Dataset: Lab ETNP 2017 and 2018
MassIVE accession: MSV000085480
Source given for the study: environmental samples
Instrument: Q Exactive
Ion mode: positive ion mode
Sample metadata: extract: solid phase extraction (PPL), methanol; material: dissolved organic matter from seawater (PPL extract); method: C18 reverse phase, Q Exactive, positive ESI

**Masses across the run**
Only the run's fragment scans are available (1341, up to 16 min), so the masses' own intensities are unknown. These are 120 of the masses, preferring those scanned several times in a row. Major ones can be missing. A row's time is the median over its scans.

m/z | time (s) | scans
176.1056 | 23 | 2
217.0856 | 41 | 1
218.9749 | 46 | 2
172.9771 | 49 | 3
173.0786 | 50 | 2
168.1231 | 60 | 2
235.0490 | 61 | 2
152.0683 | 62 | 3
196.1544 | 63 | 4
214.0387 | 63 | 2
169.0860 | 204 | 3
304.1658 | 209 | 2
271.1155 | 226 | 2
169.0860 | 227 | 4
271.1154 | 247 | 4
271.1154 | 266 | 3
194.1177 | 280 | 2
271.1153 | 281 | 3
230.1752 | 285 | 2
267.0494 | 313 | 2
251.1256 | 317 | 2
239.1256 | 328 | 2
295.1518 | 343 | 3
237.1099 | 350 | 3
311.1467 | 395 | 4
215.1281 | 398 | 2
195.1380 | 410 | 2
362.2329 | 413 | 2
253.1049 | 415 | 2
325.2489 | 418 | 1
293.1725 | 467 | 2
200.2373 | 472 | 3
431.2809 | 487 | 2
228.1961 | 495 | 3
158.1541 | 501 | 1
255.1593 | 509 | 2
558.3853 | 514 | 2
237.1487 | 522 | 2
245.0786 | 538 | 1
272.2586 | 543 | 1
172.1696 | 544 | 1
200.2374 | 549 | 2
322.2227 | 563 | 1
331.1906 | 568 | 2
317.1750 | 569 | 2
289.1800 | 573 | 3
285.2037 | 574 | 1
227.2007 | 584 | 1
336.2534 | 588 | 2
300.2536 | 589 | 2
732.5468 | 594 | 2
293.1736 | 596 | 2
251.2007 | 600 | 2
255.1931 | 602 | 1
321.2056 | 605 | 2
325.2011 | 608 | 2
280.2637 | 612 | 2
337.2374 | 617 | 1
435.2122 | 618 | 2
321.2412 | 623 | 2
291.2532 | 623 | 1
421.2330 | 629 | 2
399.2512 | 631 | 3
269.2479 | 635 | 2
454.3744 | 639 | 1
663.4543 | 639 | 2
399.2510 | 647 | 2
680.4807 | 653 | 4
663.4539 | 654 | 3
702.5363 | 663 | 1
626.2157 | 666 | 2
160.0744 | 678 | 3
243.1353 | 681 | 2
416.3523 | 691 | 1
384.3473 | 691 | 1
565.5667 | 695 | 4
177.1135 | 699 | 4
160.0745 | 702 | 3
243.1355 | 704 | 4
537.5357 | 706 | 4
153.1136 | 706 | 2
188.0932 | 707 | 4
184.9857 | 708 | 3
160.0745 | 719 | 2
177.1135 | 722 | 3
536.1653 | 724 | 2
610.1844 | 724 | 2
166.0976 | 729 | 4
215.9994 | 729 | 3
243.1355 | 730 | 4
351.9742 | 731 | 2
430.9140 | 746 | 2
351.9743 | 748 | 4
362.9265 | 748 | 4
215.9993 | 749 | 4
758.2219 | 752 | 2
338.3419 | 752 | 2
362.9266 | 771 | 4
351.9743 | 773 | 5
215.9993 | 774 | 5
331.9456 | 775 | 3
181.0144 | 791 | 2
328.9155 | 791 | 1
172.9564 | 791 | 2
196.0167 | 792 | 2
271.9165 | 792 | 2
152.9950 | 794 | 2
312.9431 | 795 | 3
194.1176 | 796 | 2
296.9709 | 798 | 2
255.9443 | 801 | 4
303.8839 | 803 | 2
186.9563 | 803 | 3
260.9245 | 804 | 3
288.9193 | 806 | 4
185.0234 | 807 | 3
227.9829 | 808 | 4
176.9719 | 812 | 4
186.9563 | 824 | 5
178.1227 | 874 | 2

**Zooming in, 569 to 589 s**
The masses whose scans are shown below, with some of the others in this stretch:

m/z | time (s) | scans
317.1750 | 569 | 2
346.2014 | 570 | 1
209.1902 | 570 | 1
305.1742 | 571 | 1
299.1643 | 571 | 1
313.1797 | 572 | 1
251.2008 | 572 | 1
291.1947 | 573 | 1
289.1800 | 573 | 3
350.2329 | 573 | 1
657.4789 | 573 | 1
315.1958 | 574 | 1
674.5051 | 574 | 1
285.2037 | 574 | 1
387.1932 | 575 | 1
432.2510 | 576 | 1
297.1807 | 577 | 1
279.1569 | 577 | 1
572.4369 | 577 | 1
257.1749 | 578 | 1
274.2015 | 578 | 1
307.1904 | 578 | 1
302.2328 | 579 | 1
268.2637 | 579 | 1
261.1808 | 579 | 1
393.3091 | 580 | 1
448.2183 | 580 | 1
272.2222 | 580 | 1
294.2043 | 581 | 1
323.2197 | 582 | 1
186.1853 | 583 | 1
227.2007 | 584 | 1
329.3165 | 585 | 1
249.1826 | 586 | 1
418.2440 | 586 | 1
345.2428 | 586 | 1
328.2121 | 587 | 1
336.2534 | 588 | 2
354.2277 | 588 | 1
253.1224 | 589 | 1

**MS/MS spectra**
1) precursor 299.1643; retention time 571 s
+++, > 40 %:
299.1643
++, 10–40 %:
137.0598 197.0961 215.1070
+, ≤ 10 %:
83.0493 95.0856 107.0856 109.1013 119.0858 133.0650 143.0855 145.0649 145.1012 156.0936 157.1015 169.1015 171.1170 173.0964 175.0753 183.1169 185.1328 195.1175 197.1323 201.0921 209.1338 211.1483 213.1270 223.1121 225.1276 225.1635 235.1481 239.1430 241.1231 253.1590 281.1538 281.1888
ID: Ion formula C19H23O3+; adduct and structure open.
Peaks: m/z 83.0493 C5H7O+; m/z 95.0856 C7H11+; m/z 107.0856 C8H11+; m/z 109.1013 C8H13+; m/z 119.0858 C9H11+; m/z 133.0650 C9H9O+; m/z 137.0598 C8H9O2+; m/z 143.0855 C11H11+; m/z 145.0649 C10H9O+; m/z 145.1012 C11H13+; m/z 157.1015 C12H13+; m/z 169.1015 C13H13+; m/z 171.1170 C13H15+; m/z 173.0964 C12H13O+; m/z 175.0753 C11H11O2+; m/z 183.1169 C14H15+; m/z 185.1328 C14H17+; m/z 195.1175 C15H15+; m/z 197.0961 C14H13O+; m/z 197.1323 C15H17+; m/z 201.0921 C13H13O2+; m/z 211.1483 C16H19+; m/z 213.1270 C15H17O+; m/z 215.1070 C14H15O2+; m/z 223.1121 C16H15O+; m/z 225.1276 C16H17O+; m/z 225.1635 C17H21+; m/z 235.1481 C18H19+; m/z 239.1430 C17H19O+; m/z 241.1231 C16H17O2+; m/z 253.1590 C18H21O+; m/z 281.1538 C19H21O2+; m/z 299.1643 precursor

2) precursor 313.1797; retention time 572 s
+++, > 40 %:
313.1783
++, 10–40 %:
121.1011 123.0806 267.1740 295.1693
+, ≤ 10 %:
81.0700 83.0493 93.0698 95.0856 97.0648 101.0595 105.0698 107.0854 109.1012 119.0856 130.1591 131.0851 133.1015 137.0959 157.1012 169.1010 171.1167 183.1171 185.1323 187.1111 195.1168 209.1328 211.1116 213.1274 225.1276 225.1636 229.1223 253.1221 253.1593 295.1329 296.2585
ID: Ion formula C20H25O3+; adduct and structure open.
Peaks: m/z 81.0700 C6H9+; m/z 83.0493 C5H7O+; m/z 93.0698 C7H9+; m/z 95.0856 C7H11+; m/z 97.0648 C6H9O+; m/z 101.0595 C5H9O2+; m/z 105.0698 C8H9+; m/z 107.0854 C8H11+; m/z 109.1012 C8H13+; m/z 119.0856 C9H11+; m/z 121.1011 C9H13+; m/z 123.0806 C8H11O+; m/z 131.0851 C10H11+; m/z 133.1015 C10H13+; m/z 137.0959 C9H13O+; m/z 157.1012 C12H13+; m/z 169.1010 C13H13+; m/z 171.1167 C13H15+; m/z 183.1171 C14H15+; m/z 185.1323 C14H17+; m/z 187.1111 C13H15O+; m/z 195.1168 C15H15+; m/z 209.1328 C16H17+; m/z 211.1116 C15H15O+; m/z 213.1274 C15H17O+; m/z 225.1276 C16H17O+; m/z 225.1636 C17H21+; m/z 229.1223 C15H17O2+; m/z 253.1221 C17H17O2+; m/z 253.1593 C18H21O+; m/z 267.1740 C19H23O+; m/z 295.1693 C20H23O2+; m/z 313.1783 precursor

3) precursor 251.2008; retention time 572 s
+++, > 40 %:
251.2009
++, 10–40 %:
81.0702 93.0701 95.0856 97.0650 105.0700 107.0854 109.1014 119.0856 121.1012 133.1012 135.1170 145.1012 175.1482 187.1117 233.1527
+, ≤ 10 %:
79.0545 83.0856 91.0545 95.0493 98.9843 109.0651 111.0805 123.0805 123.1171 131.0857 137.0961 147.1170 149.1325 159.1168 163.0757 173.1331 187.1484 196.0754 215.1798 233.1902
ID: Ion formula C16H27O2+; adduct and structure open.
Chance of each structure for C16H26O2 [M+H]+: Sclareolide, CC1(C)CCCC2(C)C1CCC1(C)OC(=O)CC12, p=19%; hexadeca-6,10-diene-2,15-dione, CC(=O)CCCC=CCCC=CCCCC(C)=O, p=8%; other, p=73%
Peaks: m/z 79.0545 C6H7+; m/z 81.0702 C6H9+; m/z 83.0856 C6H11+; m/z 91.0545 C7H7+; m/z 93.0701 C7H9+; m/z 95.0493 C6H7O+; m/z 95.0856 C7H11+; m/z 97.0650 C6H9O+; m/z 105.0700 C8H9+; m/z 107.0854 C8H11+; m/z 109.0651 C7H9O+; m/z 109.1014 C8H13+; m/z 111.0805 C7H11O+; m/z 119.0856 C9H11+; m/z 121.1012 C9H13+; m/z 123.0805 C8H11O+; m/z 123.1171 C9H15+; m/z 131.0857 C10H11+; m/z 133.1012 C10H13+; m/z 135.1170 C10H15+; m/z 137.0961 C9H13O+; m/z 147.1170 C11H15+; m/z 149.1325 C11H17+; m/z 173.1331 C13H17+; m/z 175.1482 C13H19+; m/z 187.1484 C14H19+; m/z 215.1798 C16H23+; m/z 233.1902 C16H25O+; m/z 251.2009 precursor

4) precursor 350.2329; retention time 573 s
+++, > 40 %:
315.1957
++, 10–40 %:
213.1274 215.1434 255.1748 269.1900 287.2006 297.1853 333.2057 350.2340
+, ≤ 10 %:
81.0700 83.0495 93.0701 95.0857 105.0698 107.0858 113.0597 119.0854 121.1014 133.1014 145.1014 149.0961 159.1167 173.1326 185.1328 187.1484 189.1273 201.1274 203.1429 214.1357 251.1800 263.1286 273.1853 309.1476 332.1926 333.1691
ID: Ion C20H32NO4+, likely [M+NH4]+ of C20H28O4; structure open.
Peaks: m/z 81.0700 C6H9+; m/z 105.0698 C8H9+; m/z 113.0597 C6H9O2+; m/z 119.0854 C9H11+; m/z 149.0961 C10H13O+; m/z 173.1326 C13H17+; m/z 185.1328 C14H17+; m/z 187.1484 C14H19+; m/z 201.1274 C14H17O+; m/z 203.1429 C14H19O+; m/z 215.1434 C15H19O+; m/z 251.1800 C19H23+; m/z 255.1748 C18H23O+; m/z 269.1900 C19H25O+; m/z 273.1853 C18H25O2+; m/z 287.2006 C19H27O2+; m/z 297.1853 C20H25O2+; m/z 315.1957 C20H27O3+; m/z 333.2057 C20H29O4+; m/z 350.2340 precursor

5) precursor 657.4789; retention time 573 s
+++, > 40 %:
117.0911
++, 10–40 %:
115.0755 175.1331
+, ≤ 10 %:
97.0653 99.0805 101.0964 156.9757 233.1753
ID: [M+H]+ of C33H68O12, probably PPG (11), CC(O)COC(C)COC(C)COC(C)COC(C)COC(C)COC(C)COC(C)COC(C)COC(C)COC(C)CO. Likely class: Organooxygen compounds.
Chance of each structure for C33H68O12 [M+H]+: PPG (11), CC(O)COC(C)COC(C)COC(C)COC(C)COC(C)COC(C)COC(C)COC(C)COC(C)COC(C)CO, p=89%; other, p=11%
Peaks: m/z 99.0805 C6H11O+; m/z 101.0964 C6H13O+; m/z 115.0755 C6H11O2+; m/z 117.0911 C6H13O2+; m/z 175.1331 C9H19O3+; m/z 233.1753 C12H25O4+

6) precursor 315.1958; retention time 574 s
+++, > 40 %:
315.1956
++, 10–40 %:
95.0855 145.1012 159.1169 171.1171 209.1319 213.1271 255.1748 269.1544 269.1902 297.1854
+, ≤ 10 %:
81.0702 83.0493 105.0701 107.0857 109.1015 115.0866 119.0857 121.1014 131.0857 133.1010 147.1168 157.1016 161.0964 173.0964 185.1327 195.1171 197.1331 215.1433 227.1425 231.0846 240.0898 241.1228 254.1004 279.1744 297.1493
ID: Comes out with scan 4, and the two masses fit one molecule, C20H28O4, as [M+NH4]+ there and [M+H-H2O]+ here. The ion is then C20H27O3+.
Peaks: m/z 81.0702 C6H9+; m/z 83.0493 C5H7O+; m/z 95.0855 C7H11+; m/z 105.0701 C8H9+; m/z 107.0857 C8H11+; m/z 109.1015 C8H13+; m/z 119.0857 C9H11+; m/z 121.1014 C9H13+; m/z 131.0857 C10H11+; m/z 133.1010 C10H13+; m/z 145.1012 C11H13+; m/z 147.1168 C11H15+; m/z 157.1016 C12H13+; m/z 159.1169 C12H15+; m/z 161.0964 C11H13O+; m/z 171.1171 C13H15+; m/z 173.0964 C12H13O+; m/z 185.1327 C14H17+; m/z 195.1171 C15H15+; m/z 197.1331 C15H17+; m/z 209.1319 C16H17+; m/z 213.1271 C15H17O+; m/z 215.1433 C15H19O+; m/z 227.1425 C16H19O+; m/z 241.1228 C16H17O2+; m/z 255.1748 C18H23O+; m/z 269.1544 C18H21O2+; m/z 269.1902 C19H25O+; m/z 279.1744 C20H23O+; m/z 297.1854 C20H25O2+; m/z 315.1956 precursor

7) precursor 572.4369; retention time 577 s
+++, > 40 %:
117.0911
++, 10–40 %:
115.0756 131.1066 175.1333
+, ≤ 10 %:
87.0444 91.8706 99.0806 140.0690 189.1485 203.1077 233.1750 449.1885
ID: Ion C28H62NO10+, likely [M+NH4]+ of C28H58O10; structure open.
Chance of each structure for C28H58O10 [M+NH4]+: COCC(C)OCC(C)OCC(C)OCC(C)OCC(C)OCC(C)OCC(C)OCC(C)OCC(C)O, p=41%; COC(C)COC(C)COC(C)COC(C)COC(C)COC(C)COC(C)COC(C)COC(C)CO, p=28%; other, p=31%
Peaks: m/z 87.0444 C4H7O2+; m/z 99.0806 C6H11O+; m/z 115.0756 C6H11O2+; m/z 117.0911 C6H13O2+; m/z 131.1066 C7H15O2+; m/z 175.1333 C9H19O3+; m/z 189.1485 C10H21O3+; m/z 203.1077 C13H15O2+; m/z 233.1750 C12H25O4+

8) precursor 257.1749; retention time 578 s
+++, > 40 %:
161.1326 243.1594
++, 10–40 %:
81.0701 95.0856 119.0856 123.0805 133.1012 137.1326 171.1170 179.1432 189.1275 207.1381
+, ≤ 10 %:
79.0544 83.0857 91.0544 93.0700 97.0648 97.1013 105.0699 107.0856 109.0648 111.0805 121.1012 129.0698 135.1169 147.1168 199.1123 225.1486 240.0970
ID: Tentatively the lipid FA 13:2;O2 methyl ester (C14H24O4, [M+H]+).
Peaks: m/z 81.0701 C6H9+; m/z 83.0857 C6H11+; m/z 91.0544 C7H7+; m/z 93.0700 C7H9+; m/z 95.0856 C7H11+; m/z 97.0648 C6H9O+; m/z 105.0699 C8H9+; m/z 107.0856 C8H11+; m/z 119.0856 C9H11+; m/z 121.1012 C9H13+; m/z 123.0805 C8H11O+; m/z 133.1012 C10H13+; m/z 135.1169 C10H15+; m/z 137.1326 C10H17+; m/z 147.1168 C11H15+; m/z 161.1326 C12H17+; m/z 171.1170 C13H15+; m/z 179.1432 C12H19O+; m/z 189.1275 C13H17O+; m/z 207.1381 C13H19O2+; m/z 225.1486 C13H21O3+; m/z 243.1594 C13H23O4+

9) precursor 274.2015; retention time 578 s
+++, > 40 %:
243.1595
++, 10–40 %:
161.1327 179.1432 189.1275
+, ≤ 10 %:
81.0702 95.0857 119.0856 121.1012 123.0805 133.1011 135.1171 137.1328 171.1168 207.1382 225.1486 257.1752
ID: Comes out with scan 8, and together they fit one molecule, C14H24O4, as [M+H]+ there and [M+NH4]+ here. So this ion is probably C14H28NO4+.
Peaks: m/z 81.0702 C6H9+; m/z 95.0857 C7H11+; m/z 119.0856 C9H11+; m/z 123.0805 C8H11O+; m/z 133.1011 C10H13+; m/z 137.1328 C10H17+; m/z 161.1327 C12H17+; m/z 171.1168 C13H15+; m/z 179.1432 C12H19O+; m/z 189.1275 C13H17O+; m/z 207.1382 C13H19O2+; m/z 225.1486 C13H21O3+; m/z 243.1595 C13H23O4+; m/z 257.1752 C14H25O4+

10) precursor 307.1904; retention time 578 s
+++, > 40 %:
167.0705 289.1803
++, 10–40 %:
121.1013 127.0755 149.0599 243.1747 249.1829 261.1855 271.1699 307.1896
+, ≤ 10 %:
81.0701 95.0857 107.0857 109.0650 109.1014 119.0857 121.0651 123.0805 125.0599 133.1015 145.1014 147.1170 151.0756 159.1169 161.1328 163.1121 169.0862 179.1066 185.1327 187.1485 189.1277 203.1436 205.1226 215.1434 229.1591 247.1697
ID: Ion formula C18H27O4+; adduct and structure open.
Peaks: m/z 81.0701 C6H9+; m/z 95.0857 C7H11+; m/z 107.0857 C8H11+; m/z 109.0650 C7H9O+; m/z 109.1014 C8H13+; m/z 119.0857 C9H11+; m/z 121.0651 C8H9O+; m/z 121.1013 C9H13+; m/z 123.0805 C8H11O+; m/z 125.0599 C7H9O2+; m/z 127.0755 C7H11O2+; m/z 133.1015 C10H13+; m/z 145.1014 C11H13+; m/z 147.1170 C11H15+; m/z 149.0599 C9H9O2+; m/z 151.0756 C9H11O2+; m/z 159.1169 C12H15+; m/z 161.1328 C12H17+; m/z 163.1121 C11H15O+; m/z 167.0705 C9H11O3+; m/z 169.0862 C9H13O3+; m/z 179.1066 C11H15O2+; m/z 185.1327 C14H17+; m/z 187.1485 C14H19+; m/z 189.1277 C13H17O+; m/z 203.1436 C14H19O+; m/z 205.1226 C13H17O2+; m/z 215.1434 C15H19O+; m/z 229.1591 C16H21O+; m/z 243.1747 C17H23O+; m/z 247.1697 C16H23O2+; m/z 261.1855 C17H25O2+; m/z 271.1699 C18H23O2+; m/z 289.1803 C18H25O3+; m/z 307.1896 precursor

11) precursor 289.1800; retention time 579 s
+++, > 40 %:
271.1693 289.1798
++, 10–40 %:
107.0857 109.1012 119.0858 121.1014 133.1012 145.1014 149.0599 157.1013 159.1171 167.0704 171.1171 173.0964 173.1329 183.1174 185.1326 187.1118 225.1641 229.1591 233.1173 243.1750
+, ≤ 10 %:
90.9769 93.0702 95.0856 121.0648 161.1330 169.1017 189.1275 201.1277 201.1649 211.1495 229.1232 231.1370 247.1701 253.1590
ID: Ion formula C18H25O3+; adduct and structure open.
Peaks: m/z 93.0702 C7H9+; m/z 95.0856 C7H11+; m/z 107.0857 C8H11+; m/z 109.1012 C8H13+; m/z 119.0858 C9H11+; m/z 121.0648 C8H9O+; m/z 121.1014 C9H13+; m/z 133.1012 C10H13+; m/z 145.1014 C11H13+; m/z 149.0599 C9H9O2+; m/z 157.1013 C12H13+; m/z 159.1171 C12H15+; m/z 161.1330 C12H17+; m/z 167.0704 C9H11O3+; m/z 169.1017 C13H13+; m/z 171.1171 C13H15+; m/z 173.0964 C12H13O+; m/z 173.1329 C13H17+; m/z 183.1174 C14H15+; m/z 185.1326 C14H17+; m/z 187.1118 C13H15O+; m/z 189.1275 C13H17O+; m/z 201.1277 C14H17O+; m/z 201.1649 C15H21+; m/z 225.1641 C17H21+; m/z 229.1232 C15H17O2+; m/z 229.1591 C16H21O+; m/z 233.1173 C14H17O3+; m/z 243.1750 C17H23O+; m/z 247.1701 C16H23O2+; m/z 253.1590 C18H21O+; m/z 271.1693 C18H23O2+; m/z 289.1798 precursor

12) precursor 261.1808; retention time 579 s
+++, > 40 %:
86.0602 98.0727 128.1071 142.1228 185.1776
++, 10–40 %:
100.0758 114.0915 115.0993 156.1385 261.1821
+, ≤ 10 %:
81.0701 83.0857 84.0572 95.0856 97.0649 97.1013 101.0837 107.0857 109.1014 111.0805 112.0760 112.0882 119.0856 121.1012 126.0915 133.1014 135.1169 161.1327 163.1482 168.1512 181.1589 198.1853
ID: Ion C12H25N2O4+, likely [M+H]+ of C12H24N2O4; structure open.
Peaks: m/z 81.0701 C6H9+; m/z 83.0857 C6H11+; m/z 86.0602 C4H8NO+; m/z 95.0856 C7H11+; m/z 97.0649 C6H9O+; m/z 97.1013 C7H13+; m/z 100.0758 C5H10NO+; m/z 107.0857 C8H11+; m/z 111.0805 C7H11O+; m/z 114.0915 C6H12NO+; m/z 128.1071 C7H14NO+; m/z 142.1228 C8H16NO+; m/z 156.1385 C9H18NO+; m/z 261.1821 precursor

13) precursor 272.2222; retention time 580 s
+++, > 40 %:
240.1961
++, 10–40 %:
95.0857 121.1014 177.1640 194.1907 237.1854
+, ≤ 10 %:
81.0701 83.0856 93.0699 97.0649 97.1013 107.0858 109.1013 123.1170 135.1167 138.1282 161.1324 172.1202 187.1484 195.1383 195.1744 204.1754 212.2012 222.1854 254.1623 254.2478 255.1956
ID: Ion formula C15H30NO3+; adduct and structure open.
Peaks: m/z 81.0701 C6H9+; m/z 83.0856 C6H11+; m/z 93.0699 C7H9+; m/z 95.0857 C7H11+; m/z 97.1013 C7H13+; m/z 107.0858 C8H11+; m/z 109.1013 C8H13+; m/z 121.1014 C9H13+; m/z 135.1167 C10H15+; m/z 177.1640 C13H21+; m/z 187.1484 C14H19+; m/z 194.1907 C13H24N+; m/z 195.1744 C13H23O+; m/z 212.2012 C13H26NO+; m/z 222.1854 C14H24NO+; m/z 237.1854 C15H25O2+; m/z 240.1961 C14H26NO2+

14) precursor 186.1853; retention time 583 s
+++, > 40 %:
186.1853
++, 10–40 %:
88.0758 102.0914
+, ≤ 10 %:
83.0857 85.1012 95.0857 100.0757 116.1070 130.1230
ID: Ion formula C11H24NO+; adduct and structure open.
Peaks: m/z 83.0857 C6H11+; m/z 88.0758 C4H10NO+; m/z 95.0857 C7H11+; m/z 100.0757 C5H10NO+; m/z 102.0914 C5H12NO+; m/z 116.1070 C6H14NO+; m/z 130.1230 C7H16NO+; m/z 186.1853 precursor

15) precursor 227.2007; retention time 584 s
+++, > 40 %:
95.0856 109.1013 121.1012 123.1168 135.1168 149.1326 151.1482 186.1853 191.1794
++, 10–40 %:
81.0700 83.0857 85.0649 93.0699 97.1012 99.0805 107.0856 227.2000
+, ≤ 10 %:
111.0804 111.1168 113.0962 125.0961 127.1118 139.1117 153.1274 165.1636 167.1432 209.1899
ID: Ion formula C14H27O2+; adduct and structure open.
Peaks: m/z 81.0700 C6H9+; m/z 83.0857 C6H11+; m/z 85.0649 C5H9O+; m/z 93.0699 C7H9+; m/z 95.0856 C7H11+; m/z 97.1012 C7H13+; m/z 99.0805 C6H11O+; m/z 107.0856 C8H11+; m/z 109.1013 C8H13+; m/z 111.1168 C8H15+; m/z 113.0962 C7H13O+; m/z 121.1012 C9H13+; m/z 123.1168 C9H15+; m/z 125.0961 C8H13O+; m/z 127.1118 C8H15O+; m/z 139.1117 C9H15O+; m/z 149.1326 C11H17+; m/z 151.1482 C11H19+; m/z 153.1274 C10H17O+; m/z 191.1794 C14H23+; m/z 227.2000 precursor

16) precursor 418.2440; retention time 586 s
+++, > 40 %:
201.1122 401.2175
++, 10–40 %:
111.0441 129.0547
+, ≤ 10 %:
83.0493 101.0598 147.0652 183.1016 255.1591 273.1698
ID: Ion formula C20H36NO8+; adduct and structure open. Likely class: Carboxylic acids and derivatives.
Peaks: m/z 83.0493 C5H7O+; m/z 101.0598 C5H9O2+; m/z 111.0441 C6H7O2+; m/z 129.0547 C6H9O3+; m/z 147.0652 C6H11O4+; m/z 183.1016 C10H15O3+; m/z 201.1122 C10H17O4+; m/z 255.1591 C14H23O4+; m/z 273.1698 C14H25O5+; m/z 401.2175 C20H33O8+

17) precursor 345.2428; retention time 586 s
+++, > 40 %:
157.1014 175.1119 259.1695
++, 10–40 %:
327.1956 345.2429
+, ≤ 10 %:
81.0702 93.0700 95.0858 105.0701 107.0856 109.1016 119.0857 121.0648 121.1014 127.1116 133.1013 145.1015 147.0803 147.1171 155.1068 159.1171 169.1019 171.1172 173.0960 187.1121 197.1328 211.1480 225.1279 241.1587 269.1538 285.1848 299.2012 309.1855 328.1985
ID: Ion formula C22H33O3+; adduct and structure open.
Peaks: m/z 95.0858 C7H11+; m/z 105.0701 C8H9+; m/z 107.0856 C8H11+; m/z 119.0857 C9H11+; m/z 121.0648 C8H9O+; m/z 121.1014 C9H13+; m/z 127.1116 C8H15O+; m/z 133.1013 C10H13+; m/z 145.1015 C11H13+; m/z 147.0803 C10H11O+; m/z 157.1014 C12H13+; m/z 173.0960 C12H13O+; m/z 175.1119 C12H15O+; m/z 187.1121 C13H15O+; m/z 197.1328 C15H17+; m/z 241.1587 C17H21O+; m/z 259.1695 C17H23O2+; m/z 285.1848 C19H25O2+; m/z 345.2429 precursor

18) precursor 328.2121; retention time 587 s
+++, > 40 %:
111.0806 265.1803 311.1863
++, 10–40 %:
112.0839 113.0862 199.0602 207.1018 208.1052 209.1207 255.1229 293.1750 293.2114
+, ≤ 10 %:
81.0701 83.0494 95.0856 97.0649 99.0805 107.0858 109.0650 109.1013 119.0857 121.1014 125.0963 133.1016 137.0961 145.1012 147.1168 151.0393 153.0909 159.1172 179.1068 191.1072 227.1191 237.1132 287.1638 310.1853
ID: Ion formula C17H30NO5+; adduct and structure open.
Peaks: m/z 81.0701 C6H9+; m/z 83.0494 C5H7O+; m/z 95.0856 C7H11+; m/z 97.0649 C6H9O+; m/z 99.0805 C6H11O+; m/z 107.0858 C8H11+; m/z 109.0650 C7H9O+; m/z 109.1013 C8H13+; m/z 111.0806 C7H11O+; m/z 119.0857 C9H11+; m/z 121.1014 C9H13+; m/z 125.0963 C8H13O+; m/z 133.1016 C10H13+; m/z 137.0961 C9H13O+; m/z 145.1012 C11H13+; m/z 147.1168 C11H15+; m/z 151.0393 C8H7O3+; m/z 153.0909 C9H13O2+; m/z 159.1172 C12H15+; m/z 179.1068 C11H15O2+; m/z 199.0602 C9H11O5+; m/z 209.1207 C15H15N+•; m/z 255.1229 C13H19O5+; m/z 265.1803 C16H25O3+; m/z 293.1750 C17H25O4+; m/z 311.1863 C17H27O5+

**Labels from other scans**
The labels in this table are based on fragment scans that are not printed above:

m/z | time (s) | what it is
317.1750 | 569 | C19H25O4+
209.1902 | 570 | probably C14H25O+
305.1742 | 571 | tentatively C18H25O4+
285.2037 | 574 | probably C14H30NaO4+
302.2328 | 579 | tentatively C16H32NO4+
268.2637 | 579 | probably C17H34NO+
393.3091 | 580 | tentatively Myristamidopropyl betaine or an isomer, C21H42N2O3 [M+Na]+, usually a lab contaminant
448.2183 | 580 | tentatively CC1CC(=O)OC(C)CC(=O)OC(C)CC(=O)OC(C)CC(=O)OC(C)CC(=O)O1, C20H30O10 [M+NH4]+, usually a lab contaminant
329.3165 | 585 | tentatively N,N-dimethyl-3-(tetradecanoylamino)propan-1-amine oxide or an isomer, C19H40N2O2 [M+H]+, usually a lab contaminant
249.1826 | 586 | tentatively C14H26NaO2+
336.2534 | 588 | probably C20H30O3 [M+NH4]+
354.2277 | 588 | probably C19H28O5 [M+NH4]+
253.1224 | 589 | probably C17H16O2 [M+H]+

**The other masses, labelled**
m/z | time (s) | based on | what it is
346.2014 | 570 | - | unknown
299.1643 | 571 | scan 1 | C19H23O3+
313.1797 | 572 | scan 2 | C20H25O3+
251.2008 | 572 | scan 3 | C16H27O2+
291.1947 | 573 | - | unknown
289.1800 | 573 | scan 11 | C18H25O3+
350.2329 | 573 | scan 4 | probably C20H28O4 [M+NH4]+
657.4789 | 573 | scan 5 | likely PPG (11), C33H68O12 [M+H]+, usually a lab contaminant
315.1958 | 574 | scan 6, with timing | probably [M+H-H2O]+ of the molecule that gives 350.2329 (C20H28O4)
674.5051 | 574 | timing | probably [M+NH4]+ of the molecule that gives 657.4789 (likely PPG (11)), usually a lab contaminant
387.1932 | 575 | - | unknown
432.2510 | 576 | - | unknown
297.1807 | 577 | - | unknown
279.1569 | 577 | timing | probably [M+Na]+ of the molecule that gives 257.1749 (tentatively FA 13:2;O2 methyl ester)
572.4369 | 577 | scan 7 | probably C28H58O10 [M+NH4]+
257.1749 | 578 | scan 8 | tentatively FA 13:2;O2 methyl ester, C14H24O4 [M+H]+
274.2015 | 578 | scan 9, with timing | probably [M+NH4]+ of the molecule that gives 257.1749 (tentatively FA 13:2;O2 methyl ester)
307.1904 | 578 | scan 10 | C18H27O4+
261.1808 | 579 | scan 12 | probably C12H24N2O4 [M+H]+
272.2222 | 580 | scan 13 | C15H30NO3+
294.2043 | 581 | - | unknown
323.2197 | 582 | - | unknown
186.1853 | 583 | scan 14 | C11H24NO+
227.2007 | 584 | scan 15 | C14H27O2+
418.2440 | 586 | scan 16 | C20H36NO8+
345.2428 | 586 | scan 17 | C22H33O3+
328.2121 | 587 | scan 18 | C17H30NO5+

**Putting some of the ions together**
- At 573 s, 2 masses probably come from one molecule, C20H28O4: 350.2329 [M+NH4]+ and 315.1958 [M+H-H2O]+.
- At 573 s, 2 masses probably come from one molecule, likely PPG (11) (C33H68O12), usually a lab contaminant: 657.4789 [M+H]+ and 674.5051 [M+NH4]+.
- At 578 s, 3 masses probably come from one molecule, tentatively FA 13:2;O2 methyl ester (C14H24O4): 257.1749 [M+H]+, 279.1569 [M+Na]+ and 274.2015 [M+NH4]+.